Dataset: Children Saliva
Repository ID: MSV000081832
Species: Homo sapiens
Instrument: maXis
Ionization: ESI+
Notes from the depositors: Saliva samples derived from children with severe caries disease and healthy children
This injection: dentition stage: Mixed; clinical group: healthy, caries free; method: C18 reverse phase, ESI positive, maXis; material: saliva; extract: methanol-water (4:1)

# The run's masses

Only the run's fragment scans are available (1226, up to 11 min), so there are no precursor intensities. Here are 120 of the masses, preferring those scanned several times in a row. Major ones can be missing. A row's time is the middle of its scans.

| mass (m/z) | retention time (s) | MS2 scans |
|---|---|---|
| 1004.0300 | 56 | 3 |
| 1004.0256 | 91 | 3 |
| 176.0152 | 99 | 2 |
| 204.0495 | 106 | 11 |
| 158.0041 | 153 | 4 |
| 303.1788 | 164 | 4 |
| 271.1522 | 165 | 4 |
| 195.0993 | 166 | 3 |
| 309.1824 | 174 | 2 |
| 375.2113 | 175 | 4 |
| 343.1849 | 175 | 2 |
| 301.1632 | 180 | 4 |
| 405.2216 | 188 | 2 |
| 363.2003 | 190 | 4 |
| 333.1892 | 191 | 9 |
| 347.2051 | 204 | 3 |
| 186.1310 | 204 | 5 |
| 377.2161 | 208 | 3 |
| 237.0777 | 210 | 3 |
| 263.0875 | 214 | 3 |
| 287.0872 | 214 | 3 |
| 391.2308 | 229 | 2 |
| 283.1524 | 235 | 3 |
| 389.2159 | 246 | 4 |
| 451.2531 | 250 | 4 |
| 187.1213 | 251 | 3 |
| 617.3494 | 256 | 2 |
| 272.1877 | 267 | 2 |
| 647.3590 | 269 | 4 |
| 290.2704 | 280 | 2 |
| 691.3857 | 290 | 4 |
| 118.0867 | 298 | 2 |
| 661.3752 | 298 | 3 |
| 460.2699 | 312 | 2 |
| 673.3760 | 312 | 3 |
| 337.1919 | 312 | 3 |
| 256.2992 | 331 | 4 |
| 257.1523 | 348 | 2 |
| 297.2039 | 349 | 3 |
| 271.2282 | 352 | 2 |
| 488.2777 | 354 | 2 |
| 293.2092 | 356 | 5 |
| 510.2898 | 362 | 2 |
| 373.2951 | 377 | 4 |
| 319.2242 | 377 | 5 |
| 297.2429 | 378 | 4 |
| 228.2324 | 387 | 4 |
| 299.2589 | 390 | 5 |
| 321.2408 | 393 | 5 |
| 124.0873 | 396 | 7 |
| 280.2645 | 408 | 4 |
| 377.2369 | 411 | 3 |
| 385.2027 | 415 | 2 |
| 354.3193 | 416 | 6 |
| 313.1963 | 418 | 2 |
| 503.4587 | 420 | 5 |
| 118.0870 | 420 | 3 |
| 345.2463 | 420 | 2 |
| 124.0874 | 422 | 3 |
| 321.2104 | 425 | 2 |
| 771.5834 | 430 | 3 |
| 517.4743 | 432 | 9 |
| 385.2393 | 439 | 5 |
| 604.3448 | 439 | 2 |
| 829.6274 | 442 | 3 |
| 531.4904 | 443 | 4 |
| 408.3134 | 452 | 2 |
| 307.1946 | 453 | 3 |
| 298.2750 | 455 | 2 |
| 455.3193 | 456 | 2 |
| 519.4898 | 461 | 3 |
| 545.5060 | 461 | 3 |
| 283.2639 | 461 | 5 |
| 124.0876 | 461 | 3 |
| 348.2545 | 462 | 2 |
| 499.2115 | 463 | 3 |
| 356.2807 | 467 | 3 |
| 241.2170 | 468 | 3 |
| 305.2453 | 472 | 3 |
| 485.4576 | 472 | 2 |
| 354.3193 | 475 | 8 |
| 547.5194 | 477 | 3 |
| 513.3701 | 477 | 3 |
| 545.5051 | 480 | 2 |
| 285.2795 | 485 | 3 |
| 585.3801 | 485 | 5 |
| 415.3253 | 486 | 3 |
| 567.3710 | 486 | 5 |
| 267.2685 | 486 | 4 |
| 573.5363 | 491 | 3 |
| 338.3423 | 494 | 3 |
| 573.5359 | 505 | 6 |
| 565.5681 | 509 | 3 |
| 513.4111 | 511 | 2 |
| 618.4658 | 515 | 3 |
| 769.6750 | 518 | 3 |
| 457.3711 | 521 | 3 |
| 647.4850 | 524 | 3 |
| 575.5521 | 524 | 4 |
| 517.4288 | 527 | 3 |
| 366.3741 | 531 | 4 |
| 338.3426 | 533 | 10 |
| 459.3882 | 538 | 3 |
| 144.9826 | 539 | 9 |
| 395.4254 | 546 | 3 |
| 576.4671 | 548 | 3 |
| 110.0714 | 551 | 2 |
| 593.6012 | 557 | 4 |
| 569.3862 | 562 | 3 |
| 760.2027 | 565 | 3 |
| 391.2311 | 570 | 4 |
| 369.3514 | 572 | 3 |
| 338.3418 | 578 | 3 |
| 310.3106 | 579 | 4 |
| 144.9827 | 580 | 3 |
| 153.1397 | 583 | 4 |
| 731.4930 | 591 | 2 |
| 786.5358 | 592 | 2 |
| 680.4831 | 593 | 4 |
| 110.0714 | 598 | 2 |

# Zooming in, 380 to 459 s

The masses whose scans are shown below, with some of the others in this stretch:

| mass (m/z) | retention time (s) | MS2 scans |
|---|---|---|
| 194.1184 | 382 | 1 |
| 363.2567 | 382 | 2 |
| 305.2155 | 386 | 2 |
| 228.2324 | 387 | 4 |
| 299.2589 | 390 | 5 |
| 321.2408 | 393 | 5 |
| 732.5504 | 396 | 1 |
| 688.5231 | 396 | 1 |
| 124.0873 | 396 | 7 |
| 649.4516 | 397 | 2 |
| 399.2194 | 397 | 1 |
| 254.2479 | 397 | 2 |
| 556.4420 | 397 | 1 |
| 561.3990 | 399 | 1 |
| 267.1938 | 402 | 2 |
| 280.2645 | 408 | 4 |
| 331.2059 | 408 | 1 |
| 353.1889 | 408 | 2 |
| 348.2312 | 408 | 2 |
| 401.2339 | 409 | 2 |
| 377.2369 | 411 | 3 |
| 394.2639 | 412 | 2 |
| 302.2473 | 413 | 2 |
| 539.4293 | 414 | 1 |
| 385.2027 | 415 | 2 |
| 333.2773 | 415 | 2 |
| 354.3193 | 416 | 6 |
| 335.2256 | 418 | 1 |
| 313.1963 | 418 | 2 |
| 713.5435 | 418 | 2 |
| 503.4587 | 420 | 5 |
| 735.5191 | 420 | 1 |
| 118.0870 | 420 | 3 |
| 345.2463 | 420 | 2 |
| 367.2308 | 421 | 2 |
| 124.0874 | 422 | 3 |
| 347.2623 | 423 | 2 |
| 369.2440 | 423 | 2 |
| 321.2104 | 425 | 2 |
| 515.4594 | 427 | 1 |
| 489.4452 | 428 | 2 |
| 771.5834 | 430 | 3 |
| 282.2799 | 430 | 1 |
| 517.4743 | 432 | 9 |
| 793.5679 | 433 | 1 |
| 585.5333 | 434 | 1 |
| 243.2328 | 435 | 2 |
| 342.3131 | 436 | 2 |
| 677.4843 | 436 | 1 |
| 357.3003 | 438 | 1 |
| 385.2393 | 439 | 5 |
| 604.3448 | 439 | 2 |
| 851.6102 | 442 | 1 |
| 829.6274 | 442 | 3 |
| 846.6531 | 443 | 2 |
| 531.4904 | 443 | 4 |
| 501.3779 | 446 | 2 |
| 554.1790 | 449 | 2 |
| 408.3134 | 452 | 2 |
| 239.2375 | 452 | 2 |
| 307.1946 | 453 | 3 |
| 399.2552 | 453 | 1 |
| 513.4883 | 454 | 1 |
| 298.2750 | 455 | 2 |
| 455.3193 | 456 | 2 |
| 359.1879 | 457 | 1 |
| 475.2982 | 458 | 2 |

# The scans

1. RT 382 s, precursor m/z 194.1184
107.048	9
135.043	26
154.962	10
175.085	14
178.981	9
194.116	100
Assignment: The ion is C11H16NO2+. Confidence 0.97.
Peak formulas, by exact mass:
194.116 C11H16NO2+ (precursor)
135.043 C8H7O2+
107.048 C7H7O+

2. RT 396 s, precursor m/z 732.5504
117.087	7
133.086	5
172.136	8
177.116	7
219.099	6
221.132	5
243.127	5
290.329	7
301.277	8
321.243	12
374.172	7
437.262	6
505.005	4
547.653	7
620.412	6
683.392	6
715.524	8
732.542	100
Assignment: Best ion formula, uncertain: C36H78NO13+.

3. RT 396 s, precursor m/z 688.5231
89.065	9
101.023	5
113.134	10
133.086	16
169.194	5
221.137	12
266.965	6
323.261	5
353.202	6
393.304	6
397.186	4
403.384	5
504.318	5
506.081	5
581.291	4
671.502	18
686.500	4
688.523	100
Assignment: Fragments with one fitting formula: 169.194 C12H25+, 133.086 C6H13O3+, 101.023 C4H5O3+. Often a marker: 133.086 (polyethylene glycol unit); isomers are possible.

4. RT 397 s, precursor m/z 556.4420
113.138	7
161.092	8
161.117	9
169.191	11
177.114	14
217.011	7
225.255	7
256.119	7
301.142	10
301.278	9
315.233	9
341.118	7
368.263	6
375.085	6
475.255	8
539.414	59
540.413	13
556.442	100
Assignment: Best ion formula, uncertain: C28H62NO9+. Confidence 0.90.
Peak formulas, by exact mass:
556.442 C28H62NO9+ (precursor)
540.413 C27H58NO9+
539.414 C28H59O9+
368.263 C17H38NO7+
301.278 C21H35N+•
177.114 C11H15NO+•
161.117 C8H17O3+

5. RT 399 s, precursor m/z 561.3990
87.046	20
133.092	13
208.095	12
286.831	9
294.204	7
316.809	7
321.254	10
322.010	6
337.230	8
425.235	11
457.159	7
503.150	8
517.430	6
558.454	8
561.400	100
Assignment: Best ion formula, uncertain: C28H58NaO9+. Another ion of the same compound would help confirm this.

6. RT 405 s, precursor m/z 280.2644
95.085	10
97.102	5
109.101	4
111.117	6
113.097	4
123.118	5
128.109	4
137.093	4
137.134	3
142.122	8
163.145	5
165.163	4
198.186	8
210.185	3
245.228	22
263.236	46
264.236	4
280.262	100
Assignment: Likely the lipid FA 18:2 amide (C18H33NO, [M+H]+). Confidence 0.79.
Peak formulas, by exact mass:
280.262 C18H34NO+ (precursor)
263.236 C18H31O+
245.228 C18H29+
210.185 C13H24NO+
198.186 C12H24NO+
165.163 C12H21+
142.122 C8H16NO+
111.117 C8H15+
109.101 C8H13+
97.102 C7H13+
95.085 C7H11+

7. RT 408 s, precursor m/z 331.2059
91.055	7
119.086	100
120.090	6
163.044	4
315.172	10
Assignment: Candidate ion formulas, none certain: C24H27O+, score 0.82. Assuming C24H27O+: fragment formulas: 315.172 C23H23O+, 119.086 C9H11+, 91.055 C7H7+.

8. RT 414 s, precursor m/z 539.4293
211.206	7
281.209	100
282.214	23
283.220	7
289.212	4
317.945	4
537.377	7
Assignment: Ion C30H60NaO6+, likely [2M+Na]+ of C15H30O3; structure open. Another ion of the same compound would help confirm this. Confidence 0.74.
Peak formulas, by exact mass:
281.209 C15H30NaO3+
211.206 C14H27O+

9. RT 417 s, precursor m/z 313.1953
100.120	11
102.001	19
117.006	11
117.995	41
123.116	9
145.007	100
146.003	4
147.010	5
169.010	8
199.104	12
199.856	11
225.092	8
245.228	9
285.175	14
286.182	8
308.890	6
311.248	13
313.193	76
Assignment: Candidate ion formulas, none certain: C16H29N2O2S+, score 0.13.

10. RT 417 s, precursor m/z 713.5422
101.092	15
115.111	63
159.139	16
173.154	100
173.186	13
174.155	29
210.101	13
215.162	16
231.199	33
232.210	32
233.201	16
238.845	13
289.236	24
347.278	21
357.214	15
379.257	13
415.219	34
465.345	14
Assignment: Best ion formula, uncertain: C37H77O12+.

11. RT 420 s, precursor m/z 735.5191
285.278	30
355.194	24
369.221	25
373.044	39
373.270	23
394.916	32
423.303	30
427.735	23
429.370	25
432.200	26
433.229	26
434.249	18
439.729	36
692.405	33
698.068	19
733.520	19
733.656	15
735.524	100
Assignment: Best ion formula, uncertain: C37H76NaO12+. Another ion of the same compound would help confirm this.

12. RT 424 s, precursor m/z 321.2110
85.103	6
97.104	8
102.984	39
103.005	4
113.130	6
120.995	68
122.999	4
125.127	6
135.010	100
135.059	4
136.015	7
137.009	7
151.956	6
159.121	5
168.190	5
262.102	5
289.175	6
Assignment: Ion C16H33O4S+, likely [M+H]+ of C16H32O4S; structure open. Confidence 0.91.
Peak formulas, by exact mass:
159.121 C9H19S+
135.010 C4H7O3S+
120.995 C3H5O3S+
102.984 C3H3O2S+

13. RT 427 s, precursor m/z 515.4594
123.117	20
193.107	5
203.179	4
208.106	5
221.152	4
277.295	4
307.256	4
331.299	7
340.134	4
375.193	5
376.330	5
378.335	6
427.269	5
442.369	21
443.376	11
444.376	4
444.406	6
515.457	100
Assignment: Fragments with one fitting formula: 123.117 C9H15+. Candidate ion formulas, none certain: C33H59N2O2+, score 0.17.

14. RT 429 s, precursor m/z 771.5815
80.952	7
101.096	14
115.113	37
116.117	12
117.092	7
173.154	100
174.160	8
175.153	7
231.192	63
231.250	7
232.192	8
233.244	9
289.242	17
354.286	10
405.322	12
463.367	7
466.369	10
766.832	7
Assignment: Best ion formula, uncertain: C40H83O13+.

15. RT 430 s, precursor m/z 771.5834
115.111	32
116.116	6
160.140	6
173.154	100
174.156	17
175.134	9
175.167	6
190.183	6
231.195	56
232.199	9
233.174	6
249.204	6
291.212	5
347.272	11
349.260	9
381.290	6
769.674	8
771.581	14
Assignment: The ion is C40H83O13+. Confidence 0.96. Class: Organooxygen compounds.
Peak formulas, by exact mass:
771.581 C40H83O13+ (precursor)
349.260 C18H37O6+
347.272 C26H35+
291.212 C22H27+
249.204 C13H29O4+
233.174 C12H25O4+
231.195 C13H27O3+
173.154 C10H21O2+
115.111 C7H15O+
Candidates for C40H82O13 [M+H]+, with the chance of each:
CCCCOC(C)COC(C)COC(C)COC(C)COC(C)COC(C)COC(C)COC(C)COC(C)COC(C)COC(C)COC(C)CO: 0.18
CCCCOCC(C)OCC(C)OCC(C)OCC(C)OCC(C)OCC(C)OCC(C)OCC(C)OCC(C)OCC(C)OCC(C)OCC(C)O: 0.17
CCCCOCCCOCCCOCCCOCCCOCCCOCCCOCCCOCCCOCCCOCCCOCCCOCCCO: 0.05
other: 0.60

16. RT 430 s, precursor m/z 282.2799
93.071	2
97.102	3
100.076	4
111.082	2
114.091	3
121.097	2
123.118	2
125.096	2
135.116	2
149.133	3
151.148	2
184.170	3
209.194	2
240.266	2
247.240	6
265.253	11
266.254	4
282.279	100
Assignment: A weak lead: FA 18:1 amide, C18H35NO, [M+H]+. Confidence 0.57.
Peak formulas, by exact mass:
282.279 C18H36NO+ (precursor)
265.253 C18H33O+
247.240 C18H31+
184.170 C11H22NO+
151.148 C11H19+
149.133 C11H17+
135.116 C10H15+
125.096 C8H13O+
123.118 C9H15+
114.091 C6H12NO+
100.076 C5H10NO+
97.102 C7H13+
93.071 C7H9+

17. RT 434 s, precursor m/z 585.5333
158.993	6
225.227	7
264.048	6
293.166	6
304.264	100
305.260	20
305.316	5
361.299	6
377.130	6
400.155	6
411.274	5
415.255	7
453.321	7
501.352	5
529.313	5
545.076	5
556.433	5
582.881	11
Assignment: Elutes with scan 16, and the two masses fit one molecule, C18H35NO, as [M+H]+ there and [2M+Na]+ here. That would make the ion C36H70N2NaO2+.
Peak formulas, by exact mass:
305.260 C19H33N2O+
304.264 C20H34NO+

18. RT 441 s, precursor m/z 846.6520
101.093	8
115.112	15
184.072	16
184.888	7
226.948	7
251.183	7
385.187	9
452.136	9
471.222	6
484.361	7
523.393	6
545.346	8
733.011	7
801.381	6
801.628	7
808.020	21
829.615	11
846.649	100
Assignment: Losses from the precursor: CH3NO to 801.628. Fragments with one fitting formula: 115.112 C7H15O+.

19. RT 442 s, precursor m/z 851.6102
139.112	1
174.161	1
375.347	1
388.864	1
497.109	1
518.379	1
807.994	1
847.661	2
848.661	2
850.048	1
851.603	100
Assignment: The ion is C43H88NaO14+. Another ion of the same compound would help confirm this.

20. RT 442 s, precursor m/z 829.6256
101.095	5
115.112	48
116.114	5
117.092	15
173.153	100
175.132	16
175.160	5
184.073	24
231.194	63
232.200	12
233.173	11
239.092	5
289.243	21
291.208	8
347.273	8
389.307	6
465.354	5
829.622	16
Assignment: Ion C43H89O14+, likely [M+H]+ of C43H88O14; structure open. Confidence 0.88. Class: Organooxygen compounds.
Peak formulas, by exact mass:
829.622 C43H89O14+ (precursor)
389.307 C25H41O3+
347.273 C26H35+
239.092 C12H15O5+
233.173 C12H25O4+
231.194 C13H27O3+
175.132 C9H19O3+
173.153 C10H21O2+
117.092 C6H13O2+
115.112 C7H15O+
Candidates for C43H88O14 [M+H]+, with the chance of each:
CCCCOC(C)COC(C)COC(C)COC(C)COC(C)COC(C)COC(C)COC(C)COC(C)COC(C)COC(C)COC(C)COC(C)CO: 0.18
CCCCOCC(C)OCC(C)OCC(C)OCC(C)OCC(C)OCC(C)OCC(C)OCC(C)OCC(C)OCC(C)OCC(C)OCC(C)OCC(C)O (in silico): 0.08
CCCCOCCCOCCCOCCCOCCCOCCCOCCCOCCCOCCCOCCCOCCCOCCCOCCCOCCCO: 0.05
other: 0.69

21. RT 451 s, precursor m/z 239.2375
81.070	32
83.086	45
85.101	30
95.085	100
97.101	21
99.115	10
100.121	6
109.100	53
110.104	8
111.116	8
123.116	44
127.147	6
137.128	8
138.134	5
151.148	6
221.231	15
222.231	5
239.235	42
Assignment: The ion is C16H31O+. Confidence 1.00. Class: Fatty Acyls.
Peak formulas, by exact mass:
239.235 C16H31O+ (precursor)
151.148 C11H19+
127.147 C9H19+
123.116 C9H15+
111.116 C8H15+
109.100 C8H13+
97.101 C7H13+
95.085 C7H11+
85.101 C6H13+
83.086 C6H11+
81.070 C6H9+

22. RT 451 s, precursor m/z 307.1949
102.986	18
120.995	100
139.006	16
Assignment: Ion C15H31O4S+, likely [M+H]+ of C15H30O4S; structure open. Confidence 0.97. Class: Sulfonyls.
Peak formulas, by exact mass:
139.006 C3H7O4S+
120.995 C3H5O3S+
102.986 C3H3O2S+

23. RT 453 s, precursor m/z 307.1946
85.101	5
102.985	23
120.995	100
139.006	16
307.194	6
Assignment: Ion C15H31O4S+, likely [M+H]+ of C15H30O4S; structure open. Confidence 0.97.
Peak formulas, by exact mass:
307.194 C15H31O4S+ (precursor)
139.006 C3H7O4S+
120.995 C3H5O3S+
102.985 C3H3O2S+
85.101 C6H13+

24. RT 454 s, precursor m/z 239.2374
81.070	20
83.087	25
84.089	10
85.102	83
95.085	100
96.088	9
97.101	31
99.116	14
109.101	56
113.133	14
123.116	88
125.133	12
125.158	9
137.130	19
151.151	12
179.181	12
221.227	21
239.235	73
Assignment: The ion is C16H31O+. Confidence 1.00. Class: Fatty Acyls.
Peak formulas, by exact mass:
239.235 C16H31O+ (precursor)
221.227 C16H29+
125.133 C9H17+
123.116 C9H15+
113.133 C8H17+
109.101 C8H13+
99.116 C7H15+
97.101 C7H13+
95.085 C7H11+
85.102 C6H13+
81.070 C6H9+

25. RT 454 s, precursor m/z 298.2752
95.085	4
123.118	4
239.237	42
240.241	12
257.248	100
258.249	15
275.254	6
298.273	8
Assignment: The ion is C18H36NO2+. Confidence 0.95.
Peak formulas, by exact mass:
298.273 C18H36NO2+ (precursor)
257.248 C16H33O2+
239.237 C16H31O+
95.085 C7H11+

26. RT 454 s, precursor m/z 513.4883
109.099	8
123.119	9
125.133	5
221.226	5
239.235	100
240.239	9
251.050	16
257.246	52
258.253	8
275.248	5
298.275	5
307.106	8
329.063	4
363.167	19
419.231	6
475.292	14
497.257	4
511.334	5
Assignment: The ion is C32H65O4+. Confidence 0.96.
Peak formulas, by exact mass:
257.246 C16H33O2+
239.235 C16H31O+
221.226 C16H29+
125.133 C9H17+

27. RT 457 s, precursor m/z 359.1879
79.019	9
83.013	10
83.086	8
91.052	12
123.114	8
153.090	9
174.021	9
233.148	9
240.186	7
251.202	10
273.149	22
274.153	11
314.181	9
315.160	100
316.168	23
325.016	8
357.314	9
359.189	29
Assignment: Fragments with one fitting formula: 83.086 C6H11+, 83.013 C4H3O2+.

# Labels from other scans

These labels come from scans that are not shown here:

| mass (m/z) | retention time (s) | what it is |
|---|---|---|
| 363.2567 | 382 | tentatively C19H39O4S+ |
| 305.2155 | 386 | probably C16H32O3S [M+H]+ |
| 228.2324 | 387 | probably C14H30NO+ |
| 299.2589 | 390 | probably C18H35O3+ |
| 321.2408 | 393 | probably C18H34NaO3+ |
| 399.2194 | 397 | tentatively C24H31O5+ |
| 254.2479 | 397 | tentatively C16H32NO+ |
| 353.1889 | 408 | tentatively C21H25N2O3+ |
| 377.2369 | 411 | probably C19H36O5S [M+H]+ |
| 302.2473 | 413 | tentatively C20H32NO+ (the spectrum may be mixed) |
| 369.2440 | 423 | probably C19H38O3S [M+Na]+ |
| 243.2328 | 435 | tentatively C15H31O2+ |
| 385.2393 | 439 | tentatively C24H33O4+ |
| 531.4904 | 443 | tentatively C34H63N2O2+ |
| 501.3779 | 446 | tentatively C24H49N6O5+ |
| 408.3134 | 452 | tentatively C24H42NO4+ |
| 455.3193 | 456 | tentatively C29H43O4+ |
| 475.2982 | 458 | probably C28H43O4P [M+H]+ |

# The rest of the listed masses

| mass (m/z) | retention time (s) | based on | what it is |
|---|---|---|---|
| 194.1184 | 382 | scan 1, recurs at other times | C11H16NO2+ (perhaps background, or a peak's tail) |
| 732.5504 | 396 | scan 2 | tentatively C36H78NO13+ |
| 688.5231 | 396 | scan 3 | unassigned |
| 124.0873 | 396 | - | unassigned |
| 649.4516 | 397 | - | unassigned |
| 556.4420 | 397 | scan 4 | tentatively C28H62NO9+ |
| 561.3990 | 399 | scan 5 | tentatively C28H58NaO9+ |
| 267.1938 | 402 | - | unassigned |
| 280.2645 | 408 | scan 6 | likely FA 18:2 amide, C18H33NO [M+H]+ |
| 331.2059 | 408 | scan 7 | unassigned |
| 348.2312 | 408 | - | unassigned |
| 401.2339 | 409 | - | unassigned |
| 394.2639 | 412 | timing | probably [M+NH4]+ of the molecule that gives 377.2369 (C19H36O5S) |
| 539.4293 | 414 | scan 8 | probably C15H30O3 [2M+Na]+ |
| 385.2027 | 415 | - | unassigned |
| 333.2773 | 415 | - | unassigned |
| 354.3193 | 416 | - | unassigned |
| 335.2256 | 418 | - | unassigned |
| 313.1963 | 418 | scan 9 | unassigned |
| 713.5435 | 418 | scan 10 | tentatively C37H77O12+ |
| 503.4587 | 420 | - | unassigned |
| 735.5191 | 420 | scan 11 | tentatively C37H76NaO12+ |
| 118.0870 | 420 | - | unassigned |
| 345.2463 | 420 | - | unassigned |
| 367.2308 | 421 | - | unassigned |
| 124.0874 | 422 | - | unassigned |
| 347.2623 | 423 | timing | probably [M+H]+ of the molecule that gives 369.2440 (C19H38O3S) |
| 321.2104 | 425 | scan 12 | probably C16H32O4S [M+H]+ |
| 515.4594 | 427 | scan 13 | unassigned |
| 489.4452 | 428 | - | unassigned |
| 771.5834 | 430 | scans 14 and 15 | tentatively C40H83O13+ |
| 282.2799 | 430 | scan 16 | tentatively FA 18:1 amide, C18H35NO [M+H]+, usually a lab contaminant |
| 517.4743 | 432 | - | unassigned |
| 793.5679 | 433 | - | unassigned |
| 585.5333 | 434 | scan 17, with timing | probably [2M+Na]+ of the molecule that gives 282.2799 (tentatively FA 18:1 amide), usually a lab contaminant |
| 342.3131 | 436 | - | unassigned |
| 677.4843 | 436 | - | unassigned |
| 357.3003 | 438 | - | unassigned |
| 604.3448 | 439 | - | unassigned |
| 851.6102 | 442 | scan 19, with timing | probably [M+Na]+ of the molecule that gives 829.6274 (C43H88O14) |
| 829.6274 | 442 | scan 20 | probably C43H88O14 [M+H]+ |
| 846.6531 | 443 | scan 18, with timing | probably [M+NH4]+ of the molecule that gives 829.6274 (C43H88O14) |
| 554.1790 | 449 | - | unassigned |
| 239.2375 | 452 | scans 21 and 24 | C16H31O+ |
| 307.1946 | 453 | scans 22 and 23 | probably C15H30O4S [M+H]+ |
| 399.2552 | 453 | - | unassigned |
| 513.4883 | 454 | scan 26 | C32H65O4+ |
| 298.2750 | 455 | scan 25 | C18H36NO2+ |
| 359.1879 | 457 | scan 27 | unassigned |

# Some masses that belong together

- At 411 s, 2 masses probably come from one molecule, C19H36O5S: 377.2369 [M+H]+ and 394.2639 [M+NH4]+.
- At 423 s, 2 masses probably come from one molecule, C19H38O3S: 369.2440 [M+Na]+ and 347.2623 [M+H]+.
- At 430 s, 2 masses probably come from one molecule, tentatively FA 18:1 amide (C18H35NO), usually a lab contaminant: 282.2799 [M+H]+ and 585.5333 [2M+Na]+.
- At 442 s, 3 masses probably come from one molecule, C43H88O14: 829.6274 [M+H]+, 851.6102 [M+Na]+ and 846.6531 [M+NH4]+.